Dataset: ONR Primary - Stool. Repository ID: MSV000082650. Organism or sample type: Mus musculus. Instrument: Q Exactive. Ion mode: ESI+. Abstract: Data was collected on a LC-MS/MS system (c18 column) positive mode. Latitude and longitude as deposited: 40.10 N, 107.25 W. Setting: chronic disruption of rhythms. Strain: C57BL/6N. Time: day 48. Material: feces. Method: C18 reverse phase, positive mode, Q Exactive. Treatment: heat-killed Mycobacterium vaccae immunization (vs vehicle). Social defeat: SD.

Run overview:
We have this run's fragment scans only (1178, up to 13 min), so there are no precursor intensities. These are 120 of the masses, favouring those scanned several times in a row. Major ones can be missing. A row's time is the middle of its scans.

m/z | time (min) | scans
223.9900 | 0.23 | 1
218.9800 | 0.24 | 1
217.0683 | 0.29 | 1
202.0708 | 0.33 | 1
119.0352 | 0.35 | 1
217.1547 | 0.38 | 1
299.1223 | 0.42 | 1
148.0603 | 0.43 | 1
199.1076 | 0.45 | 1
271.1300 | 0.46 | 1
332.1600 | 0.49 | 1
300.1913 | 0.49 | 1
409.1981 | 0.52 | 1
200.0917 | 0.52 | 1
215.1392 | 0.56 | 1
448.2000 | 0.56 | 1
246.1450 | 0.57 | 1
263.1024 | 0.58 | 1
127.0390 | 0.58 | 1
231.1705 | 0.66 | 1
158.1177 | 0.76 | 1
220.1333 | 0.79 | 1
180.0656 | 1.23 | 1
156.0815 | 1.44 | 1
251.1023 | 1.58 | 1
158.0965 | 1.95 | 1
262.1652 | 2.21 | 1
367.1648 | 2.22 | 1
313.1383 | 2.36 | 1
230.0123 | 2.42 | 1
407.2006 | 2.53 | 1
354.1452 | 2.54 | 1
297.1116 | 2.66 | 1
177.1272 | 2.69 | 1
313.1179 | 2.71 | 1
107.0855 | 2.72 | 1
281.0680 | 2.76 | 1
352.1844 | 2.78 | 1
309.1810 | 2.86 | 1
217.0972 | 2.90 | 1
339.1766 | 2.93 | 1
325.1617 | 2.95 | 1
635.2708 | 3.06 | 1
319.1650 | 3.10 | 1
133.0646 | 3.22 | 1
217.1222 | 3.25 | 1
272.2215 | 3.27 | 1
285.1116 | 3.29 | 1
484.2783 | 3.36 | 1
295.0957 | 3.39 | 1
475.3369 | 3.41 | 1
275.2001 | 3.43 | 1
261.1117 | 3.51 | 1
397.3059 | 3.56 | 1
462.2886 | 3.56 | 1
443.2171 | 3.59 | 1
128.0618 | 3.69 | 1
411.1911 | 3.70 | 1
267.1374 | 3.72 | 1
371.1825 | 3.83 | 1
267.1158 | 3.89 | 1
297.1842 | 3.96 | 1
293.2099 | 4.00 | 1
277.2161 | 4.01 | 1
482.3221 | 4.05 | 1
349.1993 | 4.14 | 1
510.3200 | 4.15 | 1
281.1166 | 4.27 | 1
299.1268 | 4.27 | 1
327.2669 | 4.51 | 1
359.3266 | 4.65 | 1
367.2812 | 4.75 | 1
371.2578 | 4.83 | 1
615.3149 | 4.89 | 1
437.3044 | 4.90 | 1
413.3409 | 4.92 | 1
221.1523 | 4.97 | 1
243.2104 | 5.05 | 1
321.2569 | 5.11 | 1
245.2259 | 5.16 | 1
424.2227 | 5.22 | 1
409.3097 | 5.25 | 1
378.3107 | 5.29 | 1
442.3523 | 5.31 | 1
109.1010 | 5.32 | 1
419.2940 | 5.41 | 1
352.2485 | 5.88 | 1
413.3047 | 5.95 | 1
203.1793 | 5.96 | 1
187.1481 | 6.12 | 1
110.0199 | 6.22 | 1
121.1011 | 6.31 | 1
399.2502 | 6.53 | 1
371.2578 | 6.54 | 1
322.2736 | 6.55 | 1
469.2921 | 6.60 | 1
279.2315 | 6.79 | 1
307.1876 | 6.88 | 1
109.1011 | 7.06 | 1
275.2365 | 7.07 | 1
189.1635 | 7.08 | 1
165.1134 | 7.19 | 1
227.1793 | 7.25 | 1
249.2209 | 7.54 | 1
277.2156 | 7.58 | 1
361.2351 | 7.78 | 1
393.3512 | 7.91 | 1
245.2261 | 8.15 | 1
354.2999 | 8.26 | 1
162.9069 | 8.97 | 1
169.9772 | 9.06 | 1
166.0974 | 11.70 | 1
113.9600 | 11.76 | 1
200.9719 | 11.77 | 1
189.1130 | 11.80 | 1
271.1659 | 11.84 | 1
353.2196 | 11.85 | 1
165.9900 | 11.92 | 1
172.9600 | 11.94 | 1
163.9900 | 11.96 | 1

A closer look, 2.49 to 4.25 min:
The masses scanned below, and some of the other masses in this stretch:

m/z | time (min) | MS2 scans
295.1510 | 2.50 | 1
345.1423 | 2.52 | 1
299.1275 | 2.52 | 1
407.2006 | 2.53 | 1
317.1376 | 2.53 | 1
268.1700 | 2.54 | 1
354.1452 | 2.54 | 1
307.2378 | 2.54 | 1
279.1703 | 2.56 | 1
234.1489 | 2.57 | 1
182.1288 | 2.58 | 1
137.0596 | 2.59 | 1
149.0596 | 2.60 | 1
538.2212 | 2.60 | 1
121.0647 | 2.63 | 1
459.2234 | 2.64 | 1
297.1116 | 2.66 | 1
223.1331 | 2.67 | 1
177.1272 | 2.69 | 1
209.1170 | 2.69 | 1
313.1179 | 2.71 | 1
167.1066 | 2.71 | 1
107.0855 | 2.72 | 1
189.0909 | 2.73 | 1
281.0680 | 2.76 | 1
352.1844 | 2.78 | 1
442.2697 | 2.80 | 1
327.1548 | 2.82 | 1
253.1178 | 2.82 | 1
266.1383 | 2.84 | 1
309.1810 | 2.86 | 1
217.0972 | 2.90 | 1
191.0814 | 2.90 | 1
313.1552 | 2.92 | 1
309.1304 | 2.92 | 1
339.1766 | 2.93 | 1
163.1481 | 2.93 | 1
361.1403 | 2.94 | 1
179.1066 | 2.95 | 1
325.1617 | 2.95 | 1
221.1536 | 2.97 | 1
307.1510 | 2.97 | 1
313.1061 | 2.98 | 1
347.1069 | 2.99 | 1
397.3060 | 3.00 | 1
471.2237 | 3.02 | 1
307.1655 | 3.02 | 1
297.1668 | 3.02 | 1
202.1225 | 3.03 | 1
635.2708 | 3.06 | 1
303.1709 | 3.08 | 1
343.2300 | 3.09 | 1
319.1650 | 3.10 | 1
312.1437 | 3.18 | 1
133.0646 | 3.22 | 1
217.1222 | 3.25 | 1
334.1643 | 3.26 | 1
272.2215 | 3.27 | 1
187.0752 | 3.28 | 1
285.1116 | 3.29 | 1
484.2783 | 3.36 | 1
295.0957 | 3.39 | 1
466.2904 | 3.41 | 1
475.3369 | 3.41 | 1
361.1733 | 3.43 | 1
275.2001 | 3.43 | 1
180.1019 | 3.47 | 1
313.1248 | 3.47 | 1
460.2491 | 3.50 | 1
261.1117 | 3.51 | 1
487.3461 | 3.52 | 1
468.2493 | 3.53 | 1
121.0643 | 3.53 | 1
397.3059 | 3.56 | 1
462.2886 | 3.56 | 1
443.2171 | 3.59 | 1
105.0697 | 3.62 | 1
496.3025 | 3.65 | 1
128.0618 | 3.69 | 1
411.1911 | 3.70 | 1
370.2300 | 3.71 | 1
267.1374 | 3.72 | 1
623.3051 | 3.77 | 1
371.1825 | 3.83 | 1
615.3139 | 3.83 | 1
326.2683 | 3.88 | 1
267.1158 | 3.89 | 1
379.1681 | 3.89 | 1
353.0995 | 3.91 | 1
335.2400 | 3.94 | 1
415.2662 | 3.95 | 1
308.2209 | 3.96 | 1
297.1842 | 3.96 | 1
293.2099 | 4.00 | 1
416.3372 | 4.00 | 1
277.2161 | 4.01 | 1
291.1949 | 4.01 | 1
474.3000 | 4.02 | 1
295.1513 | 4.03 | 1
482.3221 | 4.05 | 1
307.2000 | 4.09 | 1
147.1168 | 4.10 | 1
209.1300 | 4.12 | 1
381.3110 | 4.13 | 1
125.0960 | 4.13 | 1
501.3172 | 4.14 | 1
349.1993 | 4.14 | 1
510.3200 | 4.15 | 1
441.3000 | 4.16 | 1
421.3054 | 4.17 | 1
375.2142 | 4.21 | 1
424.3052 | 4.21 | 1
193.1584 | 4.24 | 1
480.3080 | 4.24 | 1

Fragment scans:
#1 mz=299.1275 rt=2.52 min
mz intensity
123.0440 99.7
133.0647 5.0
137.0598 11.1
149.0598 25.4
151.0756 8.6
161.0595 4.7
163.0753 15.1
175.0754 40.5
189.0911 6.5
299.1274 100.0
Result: Composition C18H19O4+; not identified further. (p = 1.00).
Peaks: 123.0440: C7H7O2+; 133.0647: C9H9O+; 137.0598: C8H9O2+; 149.0598: C9H9O2+; 151.0756: C9H11O2+; 161.0595: C10H9O2+; 163.0753: C10H11O2+; 175.0754: C11H11O2+; 189.0911: C12H13O2+; 299.1274: C18H19O4+ precursor

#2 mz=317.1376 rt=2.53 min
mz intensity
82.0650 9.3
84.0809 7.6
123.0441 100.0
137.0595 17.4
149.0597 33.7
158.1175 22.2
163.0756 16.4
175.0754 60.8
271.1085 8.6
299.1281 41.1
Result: Composition C18H21O5+; not identified further. (p = 1.00).
Peaks: 123.0441: C7H7O2+; 137.0595: C8H9O2+; 149.0597: C9H9O2+; 163.0756: C10H11O2+; 175.0754: C11H11O2+; 299.1281: C18H19O4+ (H2O lost)

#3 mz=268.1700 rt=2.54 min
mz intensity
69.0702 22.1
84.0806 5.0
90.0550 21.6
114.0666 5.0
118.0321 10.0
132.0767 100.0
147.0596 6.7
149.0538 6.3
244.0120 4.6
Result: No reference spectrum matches. No confident formula. Fragments with one fitting formula: 90.0550 C3H8NO2+, 69.0702 C5H9+.

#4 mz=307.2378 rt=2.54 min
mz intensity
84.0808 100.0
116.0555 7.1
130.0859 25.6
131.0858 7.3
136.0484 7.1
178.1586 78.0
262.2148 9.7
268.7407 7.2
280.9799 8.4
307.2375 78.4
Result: Composition C18H31N2O2+; not identified further. (p = 0.98). Likely class: Carboxylic acids and derivatives.
Peaks: 84.0808: C5H10N+; 130.0859: C6H12NO2+; 131.0858: C10H11+; 178.1586: C12H20N+; 307.2375: C18H31N2O2+ precursor

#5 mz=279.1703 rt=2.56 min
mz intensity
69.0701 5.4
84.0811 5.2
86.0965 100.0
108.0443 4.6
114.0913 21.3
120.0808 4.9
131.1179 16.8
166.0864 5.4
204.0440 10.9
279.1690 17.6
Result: C15H23N2O3+; most likely C15H22N2O3 as [M+H]+. No structure assigned. (p = 0.96). Likely class: Carboxylic acids and derivatives.
Peaks: 69.0701: C5H9+; 84.0811: C5H10N+; 86.0965: C5H12N+; 108.0443: C6H6NO+; 114.0913: C6H12NO+; 120.0808: C8H10N+; 131.1179: C6H15N2O+; 166.0864: C9H12NO2+; 279.1690: C15H23N2O3+ precursor
Chance of each structure for C15H22N2O3 [M+H]+: H-Ile-Phe, CCC(C)C(N)C(=O)NC(Cc1ccccc1)C(=O)O, p=16%; H-Leu-Phe-OH, CC(C)CC(N)C(=O)NC(Cc1ccccc1)C(=O)O, p=12%; something else, p=72%

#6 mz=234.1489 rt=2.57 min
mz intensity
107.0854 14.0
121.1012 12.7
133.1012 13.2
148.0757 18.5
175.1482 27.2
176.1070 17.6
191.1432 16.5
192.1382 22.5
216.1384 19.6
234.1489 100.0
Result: Best ion formula, uncertain: C14H20NO2+. (p = 0.82).
Peaks: 107.0854: C8H11+; 121.1012: C9H13+; 133.1012: C10H13+; 148.0757: C9H10NO+ (C5H10O lost); 175.1482: C13H19+ (CHNO2 lost); 176.1070: C11H14NO+ (C3H6O lost); 191.1432: C13H19O+ (HNCO lost); 192.1382: C12H18NO+ (C2H2O lost); 216.1384: C14H18NO+ (H2O lost); 234.1489: C14H20NO2+ precursor

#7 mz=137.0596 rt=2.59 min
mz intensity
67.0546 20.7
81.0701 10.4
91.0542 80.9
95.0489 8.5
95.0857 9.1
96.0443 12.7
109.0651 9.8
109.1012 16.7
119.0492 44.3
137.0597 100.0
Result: Composition C8H9O2+; not identified further. (p = 1.00).
Peaks: 67.0546: C5H7+ (C3H2O2 lost); 81.0701: C6H9+ (C2O2 lost); 91.0542: C7H7+ (CH2O2 lost); 95.0489: C6H7O+ (C2H2O lost); 109.0651: C7H9O+ (CO lost); 119.0492: C8H7O+ (H2O lost); 137.0597: C8H9O2+ precursor

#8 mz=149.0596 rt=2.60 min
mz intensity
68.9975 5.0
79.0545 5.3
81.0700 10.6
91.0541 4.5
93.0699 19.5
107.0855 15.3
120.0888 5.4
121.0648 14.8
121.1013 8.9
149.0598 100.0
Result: Composition C9H9O2+; not identified further. (p = 1.00).
Peaks: 68.9975: C3HO2+ (C6H8 lost); 79.0545: C6H7+ (C3H2O2 lost); 91.0541: C7H7+ (C2H2O2 lost); 93.0699: C7H9+ (C2O2 lost); 121.0648: C8H9O+ (CO lost); 149.0598: C9H9O2+ precursor

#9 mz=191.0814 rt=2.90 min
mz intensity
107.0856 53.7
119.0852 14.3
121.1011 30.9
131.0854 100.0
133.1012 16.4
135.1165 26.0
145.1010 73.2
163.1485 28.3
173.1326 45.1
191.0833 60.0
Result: Composition C10H11N2O2+; not identified further.

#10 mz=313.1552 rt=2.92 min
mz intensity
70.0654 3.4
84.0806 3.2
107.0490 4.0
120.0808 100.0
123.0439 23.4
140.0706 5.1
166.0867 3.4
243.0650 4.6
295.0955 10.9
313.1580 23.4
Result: Likely Phe-Phe, NC(Cc1ccccc1)C(=O)NC(Cc1ccccc1)C(=O)O or a close isomer (C18H20N2O3, [M+H]+). (p = 0.86). Likely class: Carboxylic acids and derivatives.
Peaks: 120.0808: C8H10N+; 123.0439: C7H7O2+; 140.0706: C7H10NO2+; 313.1580: C18H21N2O3+ precursor

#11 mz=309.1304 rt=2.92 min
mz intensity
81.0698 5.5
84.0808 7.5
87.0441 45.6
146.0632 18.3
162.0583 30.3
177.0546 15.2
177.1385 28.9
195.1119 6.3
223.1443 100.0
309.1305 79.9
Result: Best ion formula, uncertain: C12H25N2O3S2+. This scan alone may not settle the call. (p = 0.77).
Peaks: 81.0698: C6H9+; 84.0808: C5H10N+; 87.0441: C4H7O2+; 146.0632: C6H12NOS+; 162.0583: C6H12NO2S+; 177.1385: C11H17N2+; 195.1119: C10H15N2O2+; 223.1443: C12H19N2O2+; 309.1305: C12H25N2O3S2+ precursor

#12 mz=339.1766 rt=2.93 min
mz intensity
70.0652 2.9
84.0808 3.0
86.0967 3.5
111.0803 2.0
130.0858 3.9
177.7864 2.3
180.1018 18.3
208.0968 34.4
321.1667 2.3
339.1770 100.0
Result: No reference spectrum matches. Tentative formulas, best first: C13H27N2O8+, score 0.79. If right, neutral C13H26N2O8, [M+H]+. Assuming C13H27N2O8+: fragment formulas: 321.1667 C13H25N2O7+, 208.0968 C11H14NO3+, 180.1018 C10H14NO2+, 130.0858 C6H12NO2+, 111.0803 C7H11O+, 86.0967 C5H12N+, 84.0808 C5H10N+, 70.0652 C4H8N+.

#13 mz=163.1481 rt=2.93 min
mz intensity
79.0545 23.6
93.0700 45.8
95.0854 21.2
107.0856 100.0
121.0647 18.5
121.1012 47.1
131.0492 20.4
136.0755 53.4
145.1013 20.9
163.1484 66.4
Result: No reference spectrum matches. No confident formula. Mass differences fit C3H6 to 121.1012, C4H8 to 107.0856, C5H8 to 95.0854. Fragments with one fitting formula: 121.1012 C9H13+, 107.0856 C8H11+, 95.0854 C7H11+, 93.0700 C7H9+, 79.0545 C6H7+.

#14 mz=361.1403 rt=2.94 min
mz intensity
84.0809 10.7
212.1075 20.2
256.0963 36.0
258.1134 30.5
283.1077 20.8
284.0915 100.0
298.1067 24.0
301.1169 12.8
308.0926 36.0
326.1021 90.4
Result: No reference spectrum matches. Tentative formulas, best first: C18H21N2O6+, score 0.17. Fragments with one fitting formula: 84.0809 C5H10N+.

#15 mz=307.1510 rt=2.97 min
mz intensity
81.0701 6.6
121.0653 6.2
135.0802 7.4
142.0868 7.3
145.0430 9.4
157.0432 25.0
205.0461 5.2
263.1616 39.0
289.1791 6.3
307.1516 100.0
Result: Best ion formula, uncertain: C15H24NaO5+.

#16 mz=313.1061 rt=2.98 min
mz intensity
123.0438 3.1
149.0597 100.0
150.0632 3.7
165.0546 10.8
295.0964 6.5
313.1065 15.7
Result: C18H17O5+; most likely C18H16O5 as [M+H]+. No structure assigned. (p = 0.72).
Peaks: 149.0597: C9H9O2+; 165.0546: C9H9O3+; 295.0964: C18H15O4+ (H2O lost); 313.1065: C18H17O5+ precursor

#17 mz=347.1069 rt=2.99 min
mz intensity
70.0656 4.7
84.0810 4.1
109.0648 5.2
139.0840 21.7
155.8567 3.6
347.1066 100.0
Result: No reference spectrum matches. No confident formula. Fragments with one fitting formula: 109.0648 C7H9O+, 84.0810 C5H10N+, 70.0656 C4H8N+.

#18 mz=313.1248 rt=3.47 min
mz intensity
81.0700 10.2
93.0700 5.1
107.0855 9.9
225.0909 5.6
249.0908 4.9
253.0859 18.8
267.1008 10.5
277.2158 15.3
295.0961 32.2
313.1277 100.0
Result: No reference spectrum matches. No confident formula. Fragments with one fitting formula: 107.0855 C8H11+, 93.0700 C7H9+, 81.0700 C6H9+.

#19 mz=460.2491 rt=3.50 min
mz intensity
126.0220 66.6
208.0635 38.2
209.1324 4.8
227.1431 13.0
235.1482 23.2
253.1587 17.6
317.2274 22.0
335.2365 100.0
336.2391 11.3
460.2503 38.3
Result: Best ion formula, uncertain: C26H38NO4S+. (p = 0.52).
Peaks: 126.0220: C2H8NO3S+; 208.0635: C7H14NO4S+; 209.1324: C16H17+; 227.1431: C16H19O+; 235.1482: C18H19+; 253.1587: C18H21O+; 317.2274: C24H29+; 335.2365: C24H31O+; 460.2503: C26H38NO4S+ precursor
Chance of each structure for C26H41NO6S [M+H-2H2O]+: CC(CCC(=O)NCCS(=O)(=O)O)C1CCC2C3C(=O)CC4CC(O)CCC4(C)C3C=CC12C (in silico), p=12%; something else, p=88%

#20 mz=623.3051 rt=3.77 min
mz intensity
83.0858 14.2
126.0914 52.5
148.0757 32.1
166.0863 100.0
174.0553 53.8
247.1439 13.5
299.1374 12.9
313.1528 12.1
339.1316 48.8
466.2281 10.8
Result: C33H43N4O8+; most likely C33H42N4O8 as [M+H]+. No structure assigned. (p = 0.88). Likely class: Tetrapyrroles and derivatives.
Peaks: 83.0858: C6H11+; 126.0914: C7H12NO+; 148.0757: C9H10NO+; 166.0863: C9H12NO2+; 174.0553: C10H8NO2+; 247.1439: C14H19N2O2+; 299.1374: C14H21NO6+•; 313.1528: C15H23NO6+•

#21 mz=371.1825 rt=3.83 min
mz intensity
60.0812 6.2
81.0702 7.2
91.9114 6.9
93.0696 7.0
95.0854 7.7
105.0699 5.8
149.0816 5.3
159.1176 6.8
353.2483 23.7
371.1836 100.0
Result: Best ion formula, uncertain: C20H28NaO5+. (p = 0.76).
Peaks: 81.0702: C6H9+; 93.0696: C7H9+; 95.0854: C7H11+; 105.0699: C8H9+; 149.0816: C6H13O4+; 159.1176: C12H15+; 371.1836: C20H28NaO5+ precursor

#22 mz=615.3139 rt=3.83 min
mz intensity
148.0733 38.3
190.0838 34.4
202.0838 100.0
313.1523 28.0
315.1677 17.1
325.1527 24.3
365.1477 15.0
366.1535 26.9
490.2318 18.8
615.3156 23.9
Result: [M+Na]+ of C33H44N4O6; best candidate, uncertain: Urobilinogen, CCC1=C(C)C(Cc2[nH]c(Cc3[nH]c(CC4NC(=O)C(C)=C4CC)c(C)c3CCC(=O)O)c(CCC(=O)O)c2C)NC1=O. (p = 0.64). Likely class: Tetrapyrroles and derivatives.
Peaks: 148.0733: C7H11NNaO+; 190.0838: C9H13NNaO2+; 202.0838: C10H13NNaO2+; 313.1523: C16H22N2NaO3+; 325.1527: C17H22N2NaO3+; 365.1477: C19H22N2NaO4+; 615.3156: C33H44N4NaO6+ precursor
Chance of each structure for C33H44N4O6 [M+Na]+: Urobilinogen, CCC1=C(C)C(Cc2[nH]c(Cc3[nH]c(CC4NC(=O)C(C)=C4CC)c(C)c3CCC(=O)O)c(CCC(=O)O)c2C)NC1=O, p=64%; CCC1=C(C)C(Cc2[nH]c(Cc3[nH]c(CC4NC(=O)C(CC)=C4C)c(C)c3CCC(=O)O)c(CCC(=O)O)c2C)NC1=O, p=4%; something else, p=32%

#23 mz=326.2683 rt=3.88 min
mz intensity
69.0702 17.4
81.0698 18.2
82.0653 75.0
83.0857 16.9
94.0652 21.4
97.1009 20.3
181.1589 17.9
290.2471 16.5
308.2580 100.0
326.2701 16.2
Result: Tentatively the lipid SPB 19:3;O3 (C19H35NO3, [M+H]+). (p = 0.74).
Peaks: 69.0702: C5H9+; 81.0698: C6H9+; 82.0653: C5H8N+; 83.0857: C6H11+; 94.0652: C6H8N+; 97.1009: C7H13+; 181.1589: C12H21O+; 290.2471: C19H32NO+ (2 H2O lost); 308.2580: C19H34NO2+ (H2O lost); 326.2701: C19H36NO3+ precursor

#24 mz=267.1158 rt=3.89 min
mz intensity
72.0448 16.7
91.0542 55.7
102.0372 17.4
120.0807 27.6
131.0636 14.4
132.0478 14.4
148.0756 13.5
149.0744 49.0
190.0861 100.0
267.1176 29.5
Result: [M+H]+ of C13H18N2O2S; best candidate, uncertain: 3-[(2-phenylacetyl)amino]-N-(2-sulfanylethyl)propanamide, O=C(CCNC(=O)Cc1ccccc1)NCCS. (p = 0.65).
Peaks: 72.0448: C3H6NO+; 91.0542: C7H7+; 102.0372: C4H8NS+; 120.0807: C8H10N+; 131.0636: C5H11N2S+; 132.0478: C5H10NOS+; 148.0756: C9H10NO+; 149.0744: C5H13N2OS+; 190.0861: C11H12NO2+ (C2H7NS lost); 267.1176: C13H19N2O2S+ precursor
Chance of each structure for C13H18N2O2S [M+H]+: 3-[(2-phenylacetyl)amino]-N-(2-sulfanylethyl)propanamide, O=C(CCNC(=O)Cc1ccccc1)NCCS, p=65%; something else, p=35%

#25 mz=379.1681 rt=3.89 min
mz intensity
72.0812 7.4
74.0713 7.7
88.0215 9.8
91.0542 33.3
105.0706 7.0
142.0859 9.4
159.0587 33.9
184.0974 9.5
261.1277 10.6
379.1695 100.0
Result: Best ion formula, uncertain: C19H27N2O4S+. (p = 0.75).
Peaks: 72.0812: C4H10N+; 88.0215: C3H6NS+; 91.0542: C7H7+; 105.0706: C8H9+; 142.0859: C7H12NO2+; 159.0587: C6H11N2OS+; 184.0974: C9H14NO3+; 261.1277: C11H21N2O3S+; 379.1695: C19H27N2O4S+ precursor

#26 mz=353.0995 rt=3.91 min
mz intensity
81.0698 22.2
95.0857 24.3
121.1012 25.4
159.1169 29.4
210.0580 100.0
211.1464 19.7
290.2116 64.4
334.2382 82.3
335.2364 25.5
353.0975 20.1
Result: Best ion formula, uncertain: C20H17O6+. This scan alone may not settle the call.

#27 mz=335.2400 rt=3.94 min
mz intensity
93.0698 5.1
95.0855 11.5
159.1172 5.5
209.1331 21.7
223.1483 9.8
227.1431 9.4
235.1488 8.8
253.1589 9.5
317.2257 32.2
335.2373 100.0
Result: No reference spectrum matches. No confident formula. Fragments with one fitting formula: 159.1172 C12H15+, 95.0855 C7H11+, 93.0698 C7H9+.

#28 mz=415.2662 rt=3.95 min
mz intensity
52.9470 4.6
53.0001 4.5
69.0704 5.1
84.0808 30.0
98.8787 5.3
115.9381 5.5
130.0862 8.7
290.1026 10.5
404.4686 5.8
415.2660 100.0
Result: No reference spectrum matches. No confident formula. Fragments with one fitting formula: 130.0862 C6H12NO2+, 84.0808 C5H10N+, 69.0704 C5H9+.

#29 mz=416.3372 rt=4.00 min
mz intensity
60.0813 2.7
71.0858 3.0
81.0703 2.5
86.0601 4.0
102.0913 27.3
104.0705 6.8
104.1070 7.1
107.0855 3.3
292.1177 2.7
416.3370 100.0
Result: Best ion formula, uncertain: C23H46NO5+. This scan alone may not settle the call. (p = 0.81).
Peaks: 60.0813: C3H10N+; 71.0858: C5H11+; 81.0703: C6H9+; 86.0601: C4H8NO+; 102.0913: C5H12NO+; 104.0705: C4H10NO2+; 104.1070: C5H14NO+; 107.0855: C8H11+; 416.3370: C23H46NO5+ precursor

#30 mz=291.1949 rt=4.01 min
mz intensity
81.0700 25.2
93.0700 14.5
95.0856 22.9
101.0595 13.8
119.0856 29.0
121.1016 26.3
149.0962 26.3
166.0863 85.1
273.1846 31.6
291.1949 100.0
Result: Best ion formula, uncertain: C18H27O3+. (p = 0.66).
Peaks: 81.0700: C6H9+; 93.0700: C7H9+; 95.0856: C7H11+; 101.0595: C5H9O2+; 119.0856: C9H11+; 121.1016: C9H13+; 149.0962: C10H13O+; 273.1846: C18H25O2+ (H2O lost); 291.1949: C18H27O3+ precursor

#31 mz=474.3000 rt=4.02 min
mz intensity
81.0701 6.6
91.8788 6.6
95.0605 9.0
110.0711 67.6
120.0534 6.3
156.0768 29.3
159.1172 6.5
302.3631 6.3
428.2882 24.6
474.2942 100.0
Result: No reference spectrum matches. No confident formula. Fragments with one fitting formula: 159.1172 C12H15+, 156.0768 C6H10N3O2+, 110.0711 C5H8N3+, 95.0605 C5H7N2+, 81.0701 C6H9+.

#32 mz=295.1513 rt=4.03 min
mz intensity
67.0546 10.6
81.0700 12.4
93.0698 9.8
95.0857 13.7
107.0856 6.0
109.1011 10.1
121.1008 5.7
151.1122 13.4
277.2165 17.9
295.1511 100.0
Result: Best ion formula, uncertain: C14H24NaO5+. (p = 0.52).
Peaks: 67.0546: C5H7+; 81.0700: C6H9+; 93.0698: C7H9+; 95.0857: C7H11+; 107.0856: C8H11+; 109.1011: C8H13+; 121.1008: C9H13+; 151.1122: C10H15O+; 295.1511: C14H24NaO5+ precursor

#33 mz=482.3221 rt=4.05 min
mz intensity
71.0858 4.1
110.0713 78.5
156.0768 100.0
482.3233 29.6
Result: Best ion formula, uncertain: C25H44N3O6+. This scan alone may not settle the call. (p = 0.84).
Peaks: 71.0858: C5H11+; 110.0713: C5H8N3+; 156.0768: C6H10N3O2+; 482.3233: C25H44N3O6+ precursor

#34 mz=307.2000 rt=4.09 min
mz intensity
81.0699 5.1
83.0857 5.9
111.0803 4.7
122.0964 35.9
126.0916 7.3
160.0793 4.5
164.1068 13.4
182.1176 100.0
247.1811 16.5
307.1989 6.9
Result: Best ion formula, uncertain: C17H27N2O3+. (p = 0.51).
Peaks: 81.0699: C6H9+; 83.0857: C6H11+; 111.0803: C7H11O+; 122.0964: C8H12N+; 126.0916: C7H12NO+; 164.1068: C10H14NO+; 182.1176: C10H16NO2+; 247.1811: C15H23N2O+ (C2H4O2 lost); 307.1989: C17H27N2O3+ precursor

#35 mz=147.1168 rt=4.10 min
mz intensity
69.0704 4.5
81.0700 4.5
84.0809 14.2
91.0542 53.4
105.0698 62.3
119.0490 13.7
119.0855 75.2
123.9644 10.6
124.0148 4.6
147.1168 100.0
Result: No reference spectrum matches. No confident formula. Mass differences fit C2H4 to 119.0855, C3H6 to 105.0698, C4H8 to 91.0542. Fragments with one fitting formula: 119.0855 C9H11+, 105.0698 C8H9+, 91.0542 C7H7+, 81.0700 C6H9+, 69.0704 C5H9+.

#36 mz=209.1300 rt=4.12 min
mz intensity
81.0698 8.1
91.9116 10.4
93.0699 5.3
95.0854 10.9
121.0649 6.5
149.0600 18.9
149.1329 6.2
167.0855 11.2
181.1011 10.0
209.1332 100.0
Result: Best ion formula, uncertain: C16H17+.

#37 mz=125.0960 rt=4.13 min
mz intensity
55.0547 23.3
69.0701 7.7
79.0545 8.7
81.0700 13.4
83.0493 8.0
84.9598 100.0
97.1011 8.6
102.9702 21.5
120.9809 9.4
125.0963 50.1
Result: C8H13O+; most likely C8H12O as [M+H]+. No structure assigned. Some main peaks are unassigned, so the spectrum may be mixed.

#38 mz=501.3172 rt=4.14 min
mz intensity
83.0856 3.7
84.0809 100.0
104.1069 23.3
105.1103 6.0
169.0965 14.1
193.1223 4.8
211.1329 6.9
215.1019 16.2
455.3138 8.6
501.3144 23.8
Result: Best ion formula, uncertain: C25H45N2O8+. This ion alone may not settle the call. (p = 0.54).
Peaks: 84.0809: C5H10N+; 104.1069: C5H14NO+; 169.0965: C8H13N2O2+; 193.1223: C12H17O2+; 211.1329: C12H19O3+; 215.1019: C9H15N2O4+; 455.3138: C24H43N2O6+ (CH2O2 lost); 501.3144: C25H45N2O8+ precursor

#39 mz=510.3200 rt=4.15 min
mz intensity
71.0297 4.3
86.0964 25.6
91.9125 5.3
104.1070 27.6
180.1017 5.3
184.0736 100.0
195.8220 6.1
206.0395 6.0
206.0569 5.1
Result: Tentatively the lipid LPC 16:1;O (C24H48NO8P, [M+H]+). (p = 0.92).
Peaks: 86.0964: C5H12N+; 104.1070: C5H14NO+; 180.1017: C10H14NO2+; 184.0736: C5H15NO4P+; 206.0569: C7H13NO4P+

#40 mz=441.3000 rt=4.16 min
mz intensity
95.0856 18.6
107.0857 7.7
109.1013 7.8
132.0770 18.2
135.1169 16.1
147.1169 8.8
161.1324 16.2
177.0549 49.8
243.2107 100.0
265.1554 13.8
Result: Best ion formula, uncertain: C28H41O4+. (p = 0.86).
Peaks: 95.0856: C7H11+; 107.0857: C8H11+; 109.1013: C8H13+; 135.1169: C10H15+; 147.1169: C11H15+; 161.1324: C12H17+; 177.0549: C10H9O3+; 243.2107: C18H27+

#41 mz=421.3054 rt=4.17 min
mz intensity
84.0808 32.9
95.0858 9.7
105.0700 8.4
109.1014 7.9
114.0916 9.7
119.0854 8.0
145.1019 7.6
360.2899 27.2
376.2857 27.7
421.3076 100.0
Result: Best ion formula, uncertain: C24H41N2O4+. (p = 0.65).
Peaks: 84.0808: C5H10N+; 95.0858: C7H11+; 105.0700: C8H9+; 109.1014: C8H13+; 114.0916: C6H12NO+; 119.0854: C9H11+; 145.1019: C11H13+; 360.2899: C23H38NO2+ (CH3NO2 lost); 376.2857: C23H38NO3+ (CH3NO lost); 421.3076: C24H41N2O4+ precursor

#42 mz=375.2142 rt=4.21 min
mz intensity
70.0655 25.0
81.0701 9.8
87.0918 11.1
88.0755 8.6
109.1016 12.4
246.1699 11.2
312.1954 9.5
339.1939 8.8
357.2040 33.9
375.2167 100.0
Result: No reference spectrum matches. No confident formula. Mass differences fit H2O to 357.2040, 2 H2O to 339.1939. Fragments with one fitting formula: 109.1016 C8H13+, 88.0755 C4H10NO+, 87.0918 C4H11N2+, 81.0701 C6H9+, 70.0655 C4H8N+.

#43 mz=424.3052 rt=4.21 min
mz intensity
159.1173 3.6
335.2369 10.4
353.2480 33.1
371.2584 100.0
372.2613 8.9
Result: [M+NH4]+ of C24H38O5; best candidate, uncertain: 3-Dehydrocholic acid, CC(CCC(=O)O)C1CCC2C3C(O)CC4CC(=O)CCC4(C)C3CC(O)C12C. (p = 0.60). Likely class: Steroids and steroid derivatives.
Peaks: 335.2369: C24H31O+; 353.2480: C24H33O2+; 371.2584: C24H35O3+ (2 H2O + NH3 lost)
Chance of each structure for C24H38O5 [M+NH4]+: 3-Dehydrocholic acid, CC(CCC(=O)O)C1CCC2C3C(O)CC4CC(=O)CCC4(C)C3CC(O)C12C, p=60%; something else, p=40%

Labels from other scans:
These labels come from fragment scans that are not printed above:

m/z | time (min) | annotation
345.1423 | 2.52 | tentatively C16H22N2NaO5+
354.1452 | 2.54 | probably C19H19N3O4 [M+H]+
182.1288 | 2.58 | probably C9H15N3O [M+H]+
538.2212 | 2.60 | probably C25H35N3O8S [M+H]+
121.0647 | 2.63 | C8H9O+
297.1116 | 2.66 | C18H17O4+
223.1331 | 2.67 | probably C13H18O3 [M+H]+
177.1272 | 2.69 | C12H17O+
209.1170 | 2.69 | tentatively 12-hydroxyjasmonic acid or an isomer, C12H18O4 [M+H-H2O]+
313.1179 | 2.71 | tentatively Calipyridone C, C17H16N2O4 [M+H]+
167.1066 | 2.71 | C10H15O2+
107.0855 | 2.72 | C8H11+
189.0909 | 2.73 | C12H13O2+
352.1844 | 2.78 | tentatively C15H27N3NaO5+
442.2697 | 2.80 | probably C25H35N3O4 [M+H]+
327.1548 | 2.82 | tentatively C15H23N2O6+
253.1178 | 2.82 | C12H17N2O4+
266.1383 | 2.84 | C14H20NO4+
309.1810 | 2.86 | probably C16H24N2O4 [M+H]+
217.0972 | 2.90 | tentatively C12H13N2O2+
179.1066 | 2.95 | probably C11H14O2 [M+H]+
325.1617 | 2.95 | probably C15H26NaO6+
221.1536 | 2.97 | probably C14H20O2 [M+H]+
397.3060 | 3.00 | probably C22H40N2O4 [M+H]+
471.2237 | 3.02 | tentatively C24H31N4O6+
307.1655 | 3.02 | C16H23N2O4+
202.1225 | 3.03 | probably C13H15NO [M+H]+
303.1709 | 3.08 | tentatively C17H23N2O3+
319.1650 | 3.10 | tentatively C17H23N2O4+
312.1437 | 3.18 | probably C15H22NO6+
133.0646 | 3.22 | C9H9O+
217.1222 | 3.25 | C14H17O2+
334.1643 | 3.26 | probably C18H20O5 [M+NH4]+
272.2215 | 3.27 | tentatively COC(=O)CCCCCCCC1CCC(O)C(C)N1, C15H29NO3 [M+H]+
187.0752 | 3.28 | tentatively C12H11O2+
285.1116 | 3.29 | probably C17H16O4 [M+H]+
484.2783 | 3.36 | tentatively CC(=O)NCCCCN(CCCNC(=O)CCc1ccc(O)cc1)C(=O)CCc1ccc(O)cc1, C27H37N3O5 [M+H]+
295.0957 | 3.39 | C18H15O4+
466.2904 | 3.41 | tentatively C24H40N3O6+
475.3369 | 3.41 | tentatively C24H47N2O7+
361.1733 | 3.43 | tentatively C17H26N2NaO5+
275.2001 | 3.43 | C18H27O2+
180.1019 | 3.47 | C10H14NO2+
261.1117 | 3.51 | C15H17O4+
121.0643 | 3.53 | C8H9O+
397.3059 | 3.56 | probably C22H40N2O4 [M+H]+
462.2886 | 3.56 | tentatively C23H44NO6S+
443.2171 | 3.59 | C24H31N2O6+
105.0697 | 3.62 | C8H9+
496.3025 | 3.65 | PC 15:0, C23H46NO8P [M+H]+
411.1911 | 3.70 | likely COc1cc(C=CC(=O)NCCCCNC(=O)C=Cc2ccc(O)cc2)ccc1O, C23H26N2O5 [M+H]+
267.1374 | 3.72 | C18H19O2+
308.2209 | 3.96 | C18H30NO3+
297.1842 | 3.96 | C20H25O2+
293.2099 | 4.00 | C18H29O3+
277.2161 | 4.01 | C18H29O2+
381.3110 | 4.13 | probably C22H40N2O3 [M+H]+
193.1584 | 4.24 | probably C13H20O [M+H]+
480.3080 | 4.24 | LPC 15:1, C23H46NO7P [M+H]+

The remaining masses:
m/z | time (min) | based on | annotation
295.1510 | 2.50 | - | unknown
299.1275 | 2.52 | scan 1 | C18H19O4+
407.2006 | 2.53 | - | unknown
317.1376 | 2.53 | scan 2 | C18H21O5+
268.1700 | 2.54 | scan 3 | unknown
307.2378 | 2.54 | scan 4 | C18H31N2O2+
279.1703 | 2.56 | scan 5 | probably C15H22N2O3 [M+H]+
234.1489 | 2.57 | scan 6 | tentatively C14H20NO2+
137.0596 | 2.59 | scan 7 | C8H9O2+
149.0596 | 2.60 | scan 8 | C9H9O2+
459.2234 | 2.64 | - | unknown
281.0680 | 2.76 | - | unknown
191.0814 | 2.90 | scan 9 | probably C10H11N2O2+
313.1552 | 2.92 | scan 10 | likely Phe-Phe or an isomer, C18H20N2O3 [M+H]+
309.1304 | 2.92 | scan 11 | tentatively C12H25N2O3S2+
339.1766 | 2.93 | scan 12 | unknown
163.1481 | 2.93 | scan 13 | unknown
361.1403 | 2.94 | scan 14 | unknown
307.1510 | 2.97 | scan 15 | tentatively C15H24NaO5+
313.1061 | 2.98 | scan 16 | probably C18H16O5 [M+H]+
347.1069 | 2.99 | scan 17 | unknown
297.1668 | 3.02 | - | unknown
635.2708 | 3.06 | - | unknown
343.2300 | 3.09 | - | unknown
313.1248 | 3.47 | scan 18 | unknown
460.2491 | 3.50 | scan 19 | tentatively C26H38NO4S+
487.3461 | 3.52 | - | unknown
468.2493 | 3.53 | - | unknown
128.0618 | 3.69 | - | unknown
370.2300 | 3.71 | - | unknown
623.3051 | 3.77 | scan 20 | probably C33H42N4O8 [M+H]+
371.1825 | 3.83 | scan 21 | tentatively C20H28NaO5+
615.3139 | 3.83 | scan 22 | tentatively Urobilinogen, C33H44N4O6 [M+Na]+
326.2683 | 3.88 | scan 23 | tentatively SPB 19:3;O3, C19H35NO3 [M+H]+
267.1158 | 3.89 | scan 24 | tentatively 3-[(2-phenylacetyl)amino]-N-(2-sulfanylethyl)propanamide, C13H18N2O2S [M+H]+
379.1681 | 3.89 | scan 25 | tentatively C19H27N2O4S+
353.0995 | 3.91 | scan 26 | tentatively C20H17O6+
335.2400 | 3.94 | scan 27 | unknown
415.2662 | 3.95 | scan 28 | unknown
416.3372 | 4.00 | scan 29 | tentatively C23H46NO5+
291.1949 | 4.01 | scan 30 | tentatively C18H27O3+
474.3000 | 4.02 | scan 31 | unknown
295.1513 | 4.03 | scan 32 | tentatively C14H24NaO5+
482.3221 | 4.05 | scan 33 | tentatively C25H44N3O6+
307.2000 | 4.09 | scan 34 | tentatively C17H27N2O3+
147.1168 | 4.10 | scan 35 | unknown
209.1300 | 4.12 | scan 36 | tentatively C16H17+
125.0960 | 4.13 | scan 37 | probably C8H12O [M+H]+ (the spectrum may be mixed)
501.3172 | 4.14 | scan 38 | tentatively C25H45N2O8+
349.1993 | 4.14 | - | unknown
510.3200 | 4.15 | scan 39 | tentatively LPC 16:1;O, C24H48NO8P [M+H]+
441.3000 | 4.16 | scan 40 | tentatively C28H41O4+
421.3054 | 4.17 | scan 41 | tentatively C24H41N2O4+
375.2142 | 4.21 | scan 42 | unknown
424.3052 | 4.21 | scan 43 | tentatively 3-Dehydrocholic acid, C24H38O5 [M+NH4]+